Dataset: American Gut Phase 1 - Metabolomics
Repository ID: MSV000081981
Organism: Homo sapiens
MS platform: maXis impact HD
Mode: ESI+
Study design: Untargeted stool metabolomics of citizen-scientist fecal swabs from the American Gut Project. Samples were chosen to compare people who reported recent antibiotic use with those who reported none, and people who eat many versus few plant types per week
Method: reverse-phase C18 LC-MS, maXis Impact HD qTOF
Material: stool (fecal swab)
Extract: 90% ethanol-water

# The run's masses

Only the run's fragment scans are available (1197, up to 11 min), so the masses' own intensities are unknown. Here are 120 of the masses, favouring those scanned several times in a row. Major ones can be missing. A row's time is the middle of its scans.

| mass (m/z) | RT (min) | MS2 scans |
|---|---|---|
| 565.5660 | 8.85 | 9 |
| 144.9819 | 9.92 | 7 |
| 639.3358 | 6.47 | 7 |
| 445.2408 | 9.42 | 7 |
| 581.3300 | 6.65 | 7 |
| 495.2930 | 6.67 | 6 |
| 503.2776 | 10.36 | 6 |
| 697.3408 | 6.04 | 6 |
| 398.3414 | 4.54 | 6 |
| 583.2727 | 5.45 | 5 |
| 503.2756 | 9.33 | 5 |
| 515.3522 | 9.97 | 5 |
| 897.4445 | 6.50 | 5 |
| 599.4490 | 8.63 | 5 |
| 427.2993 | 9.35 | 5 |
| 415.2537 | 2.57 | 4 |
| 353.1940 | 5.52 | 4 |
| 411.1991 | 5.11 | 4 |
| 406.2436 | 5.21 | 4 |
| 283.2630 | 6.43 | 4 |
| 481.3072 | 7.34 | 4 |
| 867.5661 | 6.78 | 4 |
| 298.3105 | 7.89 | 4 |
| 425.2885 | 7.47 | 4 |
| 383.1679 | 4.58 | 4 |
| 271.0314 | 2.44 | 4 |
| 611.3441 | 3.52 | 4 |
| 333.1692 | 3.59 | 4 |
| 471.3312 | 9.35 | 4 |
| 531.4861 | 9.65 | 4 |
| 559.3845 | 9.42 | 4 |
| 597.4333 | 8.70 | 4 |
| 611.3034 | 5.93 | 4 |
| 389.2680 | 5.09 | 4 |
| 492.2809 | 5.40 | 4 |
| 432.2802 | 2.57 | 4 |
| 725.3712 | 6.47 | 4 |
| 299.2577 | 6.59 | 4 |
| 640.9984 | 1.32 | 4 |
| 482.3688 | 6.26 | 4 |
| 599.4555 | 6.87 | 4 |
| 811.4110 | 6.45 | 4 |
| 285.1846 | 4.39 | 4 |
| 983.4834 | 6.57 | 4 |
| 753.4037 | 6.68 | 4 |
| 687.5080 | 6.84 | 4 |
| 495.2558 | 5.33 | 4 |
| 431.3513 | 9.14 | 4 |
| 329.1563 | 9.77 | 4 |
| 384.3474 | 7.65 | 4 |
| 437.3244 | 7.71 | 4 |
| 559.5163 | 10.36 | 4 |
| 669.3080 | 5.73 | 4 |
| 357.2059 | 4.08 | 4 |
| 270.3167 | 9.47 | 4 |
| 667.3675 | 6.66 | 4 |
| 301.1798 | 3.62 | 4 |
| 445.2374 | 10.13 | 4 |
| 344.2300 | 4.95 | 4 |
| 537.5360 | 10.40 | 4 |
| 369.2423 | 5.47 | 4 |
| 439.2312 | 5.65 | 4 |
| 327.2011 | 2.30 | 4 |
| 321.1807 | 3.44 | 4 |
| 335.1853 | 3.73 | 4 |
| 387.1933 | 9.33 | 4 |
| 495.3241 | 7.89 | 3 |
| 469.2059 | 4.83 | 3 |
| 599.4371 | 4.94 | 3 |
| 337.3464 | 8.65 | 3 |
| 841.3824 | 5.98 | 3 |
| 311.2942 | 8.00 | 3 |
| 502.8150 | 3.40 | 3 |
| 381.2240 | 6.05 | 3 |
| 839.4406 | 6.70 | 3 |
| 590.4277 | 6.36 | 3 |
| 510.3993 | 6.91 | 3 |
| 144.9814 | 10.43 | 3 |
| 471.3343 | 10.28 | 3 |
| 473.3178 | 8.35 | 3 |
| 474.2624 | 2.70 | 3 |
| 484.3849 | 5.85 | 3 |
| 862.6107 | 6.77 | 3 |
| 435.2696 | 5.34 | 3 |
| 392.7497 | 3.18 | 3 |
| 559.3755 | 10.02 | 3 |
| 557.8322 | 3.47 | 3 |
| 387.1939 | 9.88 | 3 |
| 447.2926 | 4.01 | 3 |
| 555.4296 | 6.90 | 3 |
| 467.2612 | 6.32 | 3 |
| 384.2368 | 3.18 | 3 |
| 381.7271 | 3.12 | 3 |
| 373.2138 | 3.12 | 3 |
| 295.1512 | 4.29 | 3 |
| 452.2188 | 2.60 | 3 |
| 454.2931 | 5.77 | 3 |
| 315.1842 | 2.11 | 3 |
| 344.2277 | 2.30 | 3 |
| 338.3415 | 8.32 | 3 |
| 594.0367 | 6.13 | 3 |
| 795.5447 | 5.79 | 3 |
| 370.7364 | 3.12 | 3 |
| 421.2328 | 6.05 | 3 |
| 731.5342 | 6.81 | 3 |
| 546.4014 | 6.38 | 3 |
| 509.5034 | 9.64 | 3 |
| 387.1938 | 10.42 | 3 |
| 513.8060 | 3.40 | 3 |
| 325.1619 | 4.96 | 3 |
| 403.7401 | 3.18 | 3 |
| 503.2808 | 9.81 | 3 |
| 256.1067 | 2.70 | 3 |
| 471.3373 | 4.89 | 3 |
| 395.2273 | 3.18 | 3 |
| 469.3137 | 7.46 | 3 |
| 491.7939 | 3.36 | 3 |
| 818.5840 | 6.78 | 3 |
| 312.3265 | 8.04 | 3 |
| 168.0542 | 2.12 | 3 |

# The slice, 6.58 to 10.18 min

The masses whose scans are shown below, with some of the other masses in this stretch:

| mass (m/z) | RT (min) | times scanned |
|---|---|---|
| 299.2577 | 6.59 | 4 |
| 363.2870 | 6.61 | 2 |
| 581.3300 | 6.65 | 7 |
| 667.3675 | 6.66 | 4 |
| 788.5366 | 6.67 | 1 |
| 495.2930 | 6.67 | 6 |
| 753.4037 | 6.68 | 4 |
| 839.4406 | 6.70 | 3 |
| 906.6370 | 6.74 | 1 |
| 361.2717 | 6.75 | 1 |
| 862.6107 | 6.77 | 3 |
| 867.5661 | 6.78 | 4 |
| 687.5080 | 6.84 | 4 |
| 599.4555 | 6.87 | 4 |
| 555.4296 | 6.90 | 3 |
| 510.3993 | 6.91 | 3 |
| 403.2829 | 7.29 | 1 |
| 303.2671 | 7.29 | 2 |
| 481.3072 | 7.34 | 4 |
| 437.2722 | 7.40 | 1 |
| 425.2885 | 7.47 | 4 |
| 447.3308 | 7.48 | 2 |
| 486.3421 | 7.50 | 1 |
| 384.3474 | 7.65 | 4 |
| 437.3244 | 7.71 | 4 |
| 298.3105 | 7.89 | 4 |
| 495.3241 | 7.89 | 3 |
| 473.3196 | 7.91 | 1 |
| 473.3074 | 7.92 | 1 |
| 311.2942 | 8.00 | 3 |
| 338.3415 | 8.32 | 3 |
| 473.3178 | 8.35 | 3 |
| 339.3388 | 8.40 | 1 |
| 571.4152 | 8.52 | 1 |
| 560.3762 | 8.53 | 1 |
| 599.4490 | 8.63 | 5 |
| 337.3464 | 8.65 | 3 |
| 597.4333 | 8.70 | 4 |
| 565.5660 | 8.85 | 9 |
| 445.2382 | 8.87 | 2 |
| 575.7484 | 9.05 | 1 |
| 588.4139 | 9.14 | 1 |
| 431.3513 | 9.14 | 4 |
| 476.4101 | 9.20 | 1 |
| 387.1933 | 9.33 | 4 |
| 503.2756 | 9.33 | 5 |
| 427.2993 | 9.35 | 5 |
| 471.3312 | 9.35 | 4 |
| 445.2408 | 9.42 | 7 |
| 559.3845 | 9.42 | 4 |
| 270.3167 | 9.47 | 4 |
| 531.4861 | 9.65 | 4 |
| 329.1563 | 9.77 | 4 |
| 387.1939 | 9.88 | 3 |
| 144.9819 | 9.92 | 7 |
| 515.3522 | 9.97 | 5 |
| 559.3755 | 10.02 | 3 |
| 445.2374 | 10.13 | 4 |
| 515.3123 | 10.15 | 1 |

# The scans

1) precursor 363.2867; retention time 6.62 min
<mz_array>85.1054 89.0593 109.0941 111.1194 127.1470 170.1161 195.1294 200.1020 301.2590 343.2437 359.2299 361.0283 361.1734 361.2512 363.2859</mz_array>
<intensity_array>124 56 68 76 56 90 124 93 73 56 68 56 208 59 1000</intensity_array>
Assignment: Ion formula C21H40NaO3+; adduct and structure open. This ion alone may not settle the call.

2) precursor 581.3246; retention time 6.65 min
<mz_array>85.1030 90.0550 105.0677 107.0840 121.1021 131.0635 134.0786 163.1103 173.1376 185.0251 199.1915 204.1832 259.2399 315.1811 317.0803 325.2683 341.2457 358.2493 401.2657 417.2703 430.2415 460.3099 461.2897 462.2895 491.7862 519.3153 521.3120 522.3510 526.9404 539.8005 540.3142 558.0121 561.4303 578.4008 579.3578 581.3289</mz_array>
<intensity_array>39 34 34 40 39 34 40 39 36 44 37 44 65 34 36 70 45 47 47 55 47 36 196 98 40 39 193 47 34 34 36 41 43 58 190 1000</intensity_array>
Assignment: By mass alone: 90.0550 C3H8NO2+.

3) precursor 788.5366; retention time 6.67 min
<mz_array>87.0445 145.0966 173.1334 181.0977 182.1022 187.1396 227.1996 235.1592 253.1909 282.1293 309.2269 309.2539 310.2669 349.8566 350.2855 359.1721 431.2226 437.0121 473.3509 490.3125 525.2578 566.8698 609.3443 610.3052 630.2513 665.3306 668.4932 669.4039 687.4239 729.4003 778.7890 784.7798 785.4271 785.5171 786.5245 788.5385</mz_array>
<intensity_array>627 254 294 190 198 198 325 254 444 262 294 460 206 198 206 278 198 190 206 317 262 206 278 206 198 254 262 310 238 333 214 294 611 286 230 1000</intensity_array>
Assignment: Ion formula C38H78NO15+; adduct and structure open. This scan alone may not settle the call.

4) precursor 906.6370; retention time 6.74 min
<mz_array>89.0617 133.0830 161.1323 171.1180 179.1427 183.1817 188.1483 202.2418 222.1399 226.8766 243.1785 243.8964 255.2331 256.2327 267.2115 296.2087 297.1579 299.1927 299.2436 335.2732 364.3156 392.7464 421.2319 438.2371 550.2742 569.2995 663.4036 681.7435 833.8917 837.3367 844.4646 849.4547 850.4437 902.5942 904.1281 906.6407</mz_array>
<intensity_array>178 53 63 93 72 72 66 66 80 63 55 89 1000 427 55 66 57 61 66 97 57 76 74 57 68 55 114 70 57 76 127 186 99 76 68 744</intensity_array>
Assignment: Tentative composition C44H92NO17+. This scan alone may not settle the call.

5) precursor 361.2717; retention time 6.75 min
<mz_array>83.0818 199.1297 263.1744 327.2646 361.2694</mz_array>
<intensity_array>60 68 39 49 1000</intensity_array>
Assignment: Tentative composition C21H38NaO3+.

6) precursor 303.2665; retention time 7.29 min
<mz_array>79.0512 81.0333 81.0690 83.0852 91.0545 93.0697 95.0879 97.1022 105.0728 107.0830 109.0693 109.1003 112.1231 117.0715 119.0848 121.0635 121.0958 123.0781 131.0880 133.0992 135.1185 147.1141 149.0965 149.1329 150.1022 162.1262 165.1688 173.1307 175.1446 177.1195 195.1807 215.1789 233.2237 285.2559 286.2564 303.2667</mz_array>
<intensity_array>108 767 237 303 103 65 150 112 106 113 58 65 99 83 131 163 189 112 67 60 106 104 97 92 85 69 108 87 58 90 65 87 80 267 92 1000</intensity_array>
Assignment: Ion formula C21H35O+; adduct and structure open. This scan alone may not settle the call. (p = 0.95).
Structure candidates for C21H34O [M+H]+, most likely first:
CCCCC=CCC1CC1CC=CC#CC(O)CCCCC 15%
CCCCC=CCC1CC1CC#CC=CC(O)CCCCC 11%
CC12CCCC1C1CC=C3C(C)(C)C(O)CCC3(C)C1CC2 4%
other 70%
Fragment ions:
81.0333 C5H5O+
81.0690 C6H9+
83.0852 C6H11+
91.0545 C7H7+
93.0697 C7H9+
109.1003 C8H13+
119.0848 C9H11+
149.0965 C10H13O+
149.1329 C11H17+
215.1789 C16H23+ loss of C5H12O
285.2559 C21H33+ loss of H2O
303.2667 C21H35O+ precursor

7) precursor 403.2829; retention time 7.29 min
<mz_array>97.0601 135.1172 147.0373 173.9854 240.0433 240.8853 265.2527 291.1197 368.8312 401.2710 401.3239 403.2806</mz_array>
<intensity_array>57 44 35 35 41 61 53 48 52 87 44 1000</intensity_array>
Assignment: Tentative composition C23H40NaO4+. This ion alone may not settle the call.

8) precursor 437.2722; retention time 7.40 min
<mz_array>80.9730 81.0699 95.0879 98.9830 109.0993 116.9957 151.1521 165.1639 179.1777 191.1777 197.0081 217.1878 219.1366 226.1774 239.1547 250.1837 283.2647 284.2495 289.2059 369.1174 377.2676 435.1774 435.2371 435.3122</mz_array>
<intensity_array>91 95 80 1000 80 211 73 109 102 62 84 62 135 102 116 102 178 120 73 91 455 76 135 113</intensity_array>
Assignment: By mass alone: 165.1639 C12H21+, 81.0699 C6H9+.

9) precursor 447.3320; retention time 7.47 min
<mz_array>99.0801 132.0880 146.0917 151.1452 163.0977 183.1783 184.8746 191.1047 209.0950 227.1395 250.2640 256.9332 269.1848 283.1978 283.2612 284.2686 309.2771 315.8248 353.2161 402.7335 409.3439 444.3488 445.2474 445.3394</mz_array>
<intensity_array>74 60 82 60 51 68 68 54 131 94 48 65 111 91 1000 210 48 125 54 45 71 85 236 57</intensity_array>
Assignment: Tentative composition C24H47O7+. This scan alone may not settle the call. (p = 0.79).
Structure candidates for C24H46O7 [M+H]+, most likely first:
CCCCCCCCCCCCCCCC(=O)OCCOCC(O)C1OCC(O)C1O 11%
2-[2-[2-(2-hexadecanoyloxyethoxy)ethoxy]ethoxy]acetic acid, CCCCCCCCCCCCCCCC(=O)OCCOCCOCCOCC(=O)O 5%
CCCCCCC(O)CCCCCCCCCCC(=O)OC(CO)C1OCC(O)C1O 3%
other 81%
Fragment ions:
99.0801 C6H11O+
283.2612 C18H35O2+
309.2771 C20H37O2+

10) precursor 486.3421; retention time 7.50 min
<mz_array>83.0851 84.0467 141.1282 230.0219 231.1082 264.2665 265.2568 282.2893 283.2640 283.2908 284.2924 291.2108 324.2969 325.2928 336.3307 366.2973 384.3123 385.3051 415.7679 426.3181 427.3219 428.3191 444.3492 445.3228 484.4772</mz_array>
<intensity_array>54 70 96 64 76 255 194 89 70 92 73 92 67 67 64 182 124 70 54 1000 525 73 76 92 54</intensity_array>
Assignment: Ion C26H48NO7+, likely [M+H]+ of C26H47NO7; structure open. (p = 0.81).
Structure candidates for C26H47NO7 [M+H]+, most likely first:
[(2S,3S,4R)-2-acetamido-3,4-diacetyloxyoctadecyl] acetate, CCCCCCCCCCCCCCC(OC(C)=O)C(OC(C)=O)C(COC(C)=O)NC(C)=O 38%
other 62%
Fragment ions:
83.0851 C6H11+
264.2665 C18H34N+
283.2640 C18H35O2+
366.2973 C22H40NO3+
384.3123 C22H42NO4+
426.3181 C24H44NO5+ loss of C2H4O2

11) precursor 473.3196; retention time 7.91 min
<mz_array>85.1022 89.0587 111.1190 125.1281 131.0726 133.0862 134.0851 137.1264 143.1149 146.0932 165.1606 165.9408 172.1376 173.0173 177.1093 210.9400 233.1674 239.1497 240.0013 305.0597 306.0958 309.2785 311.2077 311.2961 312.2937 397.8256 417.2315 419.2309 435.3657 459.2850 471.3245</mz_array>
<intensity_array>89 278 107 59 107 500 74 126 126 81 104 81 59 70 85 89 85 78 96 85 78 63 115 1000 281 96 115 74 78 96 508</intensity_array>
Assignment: By mass alone: 133.0862 C6H13O3+, 89.0587 C4H9O2+.

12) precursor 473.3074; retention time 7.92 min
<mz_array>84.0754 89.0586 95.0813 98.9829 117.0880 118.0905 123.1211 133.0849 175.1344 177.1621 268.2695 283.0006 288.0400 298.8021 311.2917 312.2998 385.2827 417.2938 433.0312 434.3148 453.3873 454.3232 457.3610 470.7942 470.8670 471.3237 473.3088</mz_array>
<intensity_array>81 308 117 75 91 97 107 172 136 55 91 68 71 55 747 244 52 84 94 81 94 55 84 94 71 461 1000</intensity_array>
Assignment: Tentative composition C25H45O8+. This scan alone may not settle the call.

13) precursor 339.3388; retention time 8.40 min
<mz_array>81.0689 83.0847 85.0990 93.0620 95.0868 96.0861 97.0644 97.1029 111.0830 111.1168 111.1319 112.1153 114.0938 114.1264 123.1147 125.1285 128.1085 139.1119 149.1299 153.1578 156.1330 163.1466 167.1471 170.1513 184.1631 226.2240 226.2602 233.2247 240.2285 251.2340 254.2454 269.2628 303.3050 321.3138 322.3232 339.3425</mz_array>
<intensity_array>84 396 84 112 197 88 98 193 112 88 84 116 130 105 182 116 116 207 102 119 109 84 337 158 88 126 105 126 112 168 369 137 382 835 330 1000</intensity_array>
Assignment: By mass alone: 139.1119 C9H15O+, 111.1168 C8H15+, 83.0847 C6H11+, 81.0689 C6H9+.

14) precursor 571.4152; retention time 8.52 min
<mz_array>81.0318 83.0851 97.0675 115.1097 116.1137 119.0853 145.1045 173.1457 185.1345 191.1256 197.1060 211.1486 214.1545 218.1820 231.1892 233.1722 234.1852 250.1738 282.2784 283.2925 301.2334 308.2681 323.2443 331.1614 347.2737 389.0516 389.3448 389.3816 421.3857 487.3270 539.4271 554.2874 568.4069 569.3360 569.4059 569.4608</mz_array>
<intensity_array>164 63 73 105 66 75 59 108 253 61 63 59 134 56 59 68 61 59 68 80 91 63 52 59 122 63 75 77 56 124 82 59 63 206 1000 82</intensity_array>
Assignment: By mass alone: 119.0853 C9H11+, 83.0851 C6H11+.

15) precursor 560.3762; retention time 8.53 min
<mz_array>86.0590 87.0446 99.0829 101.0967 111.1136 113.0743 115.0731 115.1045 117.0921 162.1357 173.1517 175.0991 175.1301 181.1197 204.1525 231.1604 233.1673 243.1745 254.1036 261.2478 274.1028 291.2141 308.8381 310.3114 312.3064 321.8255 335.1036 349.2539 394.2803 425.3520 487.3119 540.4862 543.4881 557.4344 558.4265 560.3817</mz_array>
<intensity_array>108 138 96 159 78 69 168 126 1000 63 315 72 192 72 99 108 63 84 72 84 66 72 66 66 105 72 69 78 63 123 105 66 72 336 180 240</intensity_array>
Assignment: By mass alone: 101.0967 C6H13O+, 87.0446 C4H7O2+, 86.0590 C4H8NO+.

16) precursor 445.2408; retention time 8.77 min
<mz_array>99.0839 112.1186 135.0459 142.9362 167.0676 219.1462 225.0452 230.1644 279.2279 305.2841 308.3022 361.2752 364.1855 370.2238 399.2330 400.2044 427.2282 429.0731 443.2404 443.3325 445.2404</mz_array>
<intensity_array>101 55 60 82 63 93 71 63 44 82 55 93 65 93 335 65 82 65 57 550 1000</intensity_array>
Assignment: Losses from the precursor: H2O to 427.2282, CH2O2 to 399.2330.

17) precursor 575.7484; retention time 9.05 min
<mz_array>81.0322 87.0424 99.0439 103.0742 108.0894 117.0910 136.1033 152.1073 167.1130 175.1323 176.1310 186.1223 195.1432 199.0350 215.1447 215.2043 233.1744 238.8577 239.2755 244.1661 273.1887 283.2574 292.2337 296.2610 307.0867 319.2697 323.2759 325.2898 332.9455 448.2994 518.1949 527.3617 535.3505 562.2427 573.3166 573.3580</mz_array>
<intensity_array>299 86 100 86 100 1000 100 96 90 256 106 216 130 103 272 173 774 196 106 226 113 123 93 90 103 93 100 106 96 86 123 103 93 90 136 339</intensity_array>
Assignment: By mass alone: 152.1073 C9H14NO+, 117.0910 C6H13O2+.

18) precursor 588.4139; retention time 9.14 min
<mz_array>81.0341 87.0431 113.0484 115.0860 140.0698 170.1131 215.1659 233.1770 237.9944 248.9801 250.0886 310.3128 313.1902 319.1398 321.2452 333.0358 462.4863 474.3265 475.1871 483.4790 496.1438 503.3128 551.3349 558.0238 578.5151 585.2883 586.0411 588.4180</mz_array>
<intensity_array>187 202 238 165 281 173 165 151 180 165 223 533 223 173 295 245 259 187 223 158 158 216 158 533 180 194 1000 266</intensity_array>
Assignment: By mass alone: 115.0860 C5H11N2O+, 87.0431 C4H7O2+, 81.0341 C5H5O+.

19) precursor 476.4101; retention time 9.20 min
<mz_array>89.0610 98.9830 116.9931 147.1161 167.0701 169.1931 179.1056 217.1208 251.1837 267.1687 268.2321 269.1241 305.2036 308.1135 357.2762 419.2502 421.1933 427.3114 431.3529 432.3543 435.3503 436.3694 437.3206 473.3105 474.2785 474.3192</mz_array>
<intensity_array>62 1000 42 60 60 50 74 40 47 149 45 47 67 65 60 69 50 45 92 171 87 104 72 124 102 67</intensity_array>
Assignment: Tentative composition C30H54NO3+. Some main peaks are unassigned, so the spectrum may be mixed.

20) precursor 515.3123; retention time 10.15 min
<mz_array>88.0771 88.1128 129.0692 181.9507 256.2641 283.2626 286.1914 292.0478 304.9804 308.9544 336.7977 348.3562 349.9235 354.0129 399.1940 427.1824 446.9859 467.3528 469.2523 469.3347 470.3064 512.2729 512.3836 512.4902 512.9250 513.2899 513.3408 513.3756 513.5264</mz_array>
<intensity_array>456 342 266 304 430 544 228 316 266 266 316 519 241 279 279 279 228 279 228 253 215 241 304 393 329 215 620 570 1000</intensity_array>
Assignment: By mass alone: 129.0692 C10H9+, 88.1128 C5H14N+.

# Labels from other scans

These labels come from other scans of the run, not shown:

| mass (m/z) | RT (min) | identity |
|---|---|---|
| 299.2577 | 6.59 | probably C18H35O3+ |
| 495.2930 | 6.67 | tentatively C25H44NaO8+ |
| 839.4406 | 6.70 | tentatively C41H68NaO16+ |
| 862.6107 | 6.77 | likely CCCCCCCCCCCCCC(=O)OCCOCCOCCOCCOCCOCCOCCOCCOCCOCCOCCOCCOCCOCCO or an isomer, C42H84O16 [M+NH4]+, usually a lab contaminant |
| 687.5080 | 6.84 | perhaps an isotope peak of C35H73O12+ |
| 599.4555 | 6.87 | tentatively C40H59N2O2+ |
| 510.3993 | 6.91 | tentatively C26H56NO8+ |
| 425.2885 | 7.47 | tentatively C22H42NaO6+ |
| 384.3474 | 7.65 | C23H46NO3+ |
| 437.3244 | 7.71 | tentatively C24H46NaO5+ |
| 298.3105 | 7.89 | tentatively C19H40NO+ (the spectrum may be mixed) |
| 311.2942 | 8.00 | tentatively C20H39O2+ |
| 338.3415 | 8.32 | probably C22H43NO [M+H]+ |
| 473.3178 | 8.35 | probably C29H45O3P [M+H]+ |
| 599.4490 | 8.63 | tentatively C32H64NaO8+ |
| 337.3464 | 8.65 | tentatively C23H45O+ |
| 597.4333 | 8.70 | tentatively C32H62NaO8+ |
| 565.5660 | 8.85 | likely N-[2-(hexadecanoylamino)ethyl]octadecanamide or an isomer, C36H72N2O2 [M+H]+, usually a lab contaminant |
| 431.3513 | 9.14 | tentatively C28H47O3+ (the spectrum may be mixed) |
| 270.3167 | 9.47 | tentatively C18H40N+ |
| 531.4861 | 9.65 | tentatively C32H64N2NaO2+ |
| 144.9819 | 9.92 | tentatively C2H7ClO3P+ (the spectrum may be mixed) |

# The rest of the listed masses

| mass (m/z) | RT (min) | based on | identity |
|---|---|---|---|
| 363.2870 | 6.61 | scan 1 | probably C21H40NaO3+ |
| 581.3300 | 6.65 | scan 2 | no label |
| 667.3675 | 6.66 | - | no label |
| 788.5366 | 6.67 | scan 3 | probably C38H78NO15+ |
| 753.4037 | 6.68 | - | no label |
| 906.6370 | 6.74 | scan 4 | tentatively C44H92NO17+ |
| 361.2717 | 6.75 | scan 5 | tentatively C21H38NaO3+ |
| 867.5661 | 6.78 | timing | probably [M+Na]+ of the molecule that gives 862.6107 (C42H84O16), usually a lab contaminant |
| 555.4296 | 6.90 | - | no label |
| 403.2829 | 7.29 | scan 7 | tentatively C23H40NaO4+ |
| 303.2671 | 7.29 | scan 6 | probably C21H35O+ |
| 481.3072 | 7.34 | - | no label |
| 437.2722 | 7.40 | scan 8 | no label |
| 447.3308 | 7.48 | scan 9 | tentatively C24H47O7+ |
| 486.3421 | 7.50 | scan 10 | probably C26H47NO7 [M+H]+ |
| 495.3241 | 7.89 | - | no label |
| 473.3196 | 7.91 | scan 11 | no label |
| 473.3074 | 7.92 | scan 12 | tentatively C25H45O8+ |
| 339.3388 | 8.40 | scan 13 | no label |
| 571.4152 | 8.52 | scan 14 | no label |
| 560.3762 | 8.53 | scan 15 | no label |
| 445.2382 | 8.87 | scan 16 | no label |
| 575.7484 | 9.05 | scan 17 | no label |
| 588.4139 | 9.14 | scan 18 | no label |
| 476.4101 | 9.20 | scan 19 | tentatively C30H54NO3+ (the spectrum may be mixed) |
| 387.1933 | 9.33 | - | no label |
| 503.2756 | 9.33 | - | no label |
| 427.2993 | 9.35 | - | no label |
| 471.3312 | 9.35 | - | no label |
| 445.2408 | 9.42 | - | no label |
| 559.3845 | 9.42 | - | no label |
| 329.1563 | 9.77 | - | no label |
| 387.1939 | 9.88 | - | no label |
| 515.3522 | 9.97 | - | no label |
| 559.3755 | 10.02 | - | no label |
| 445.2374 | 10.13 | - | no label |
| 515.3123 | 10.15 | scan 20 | no label |

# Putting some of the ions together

- At 6.77 min, 2 masses probably come from one molecule, likely CCCCCCCCCCCCCC(=O)OCCOCCOCCOCCOCCOCCOCCOCCOCCOCCOCCOCCOCCOCCO or an isomer (C42H84O16), usually a lab contaminant: 862.6107 [M+NH4]+ and 867.5661 [M+Na]+.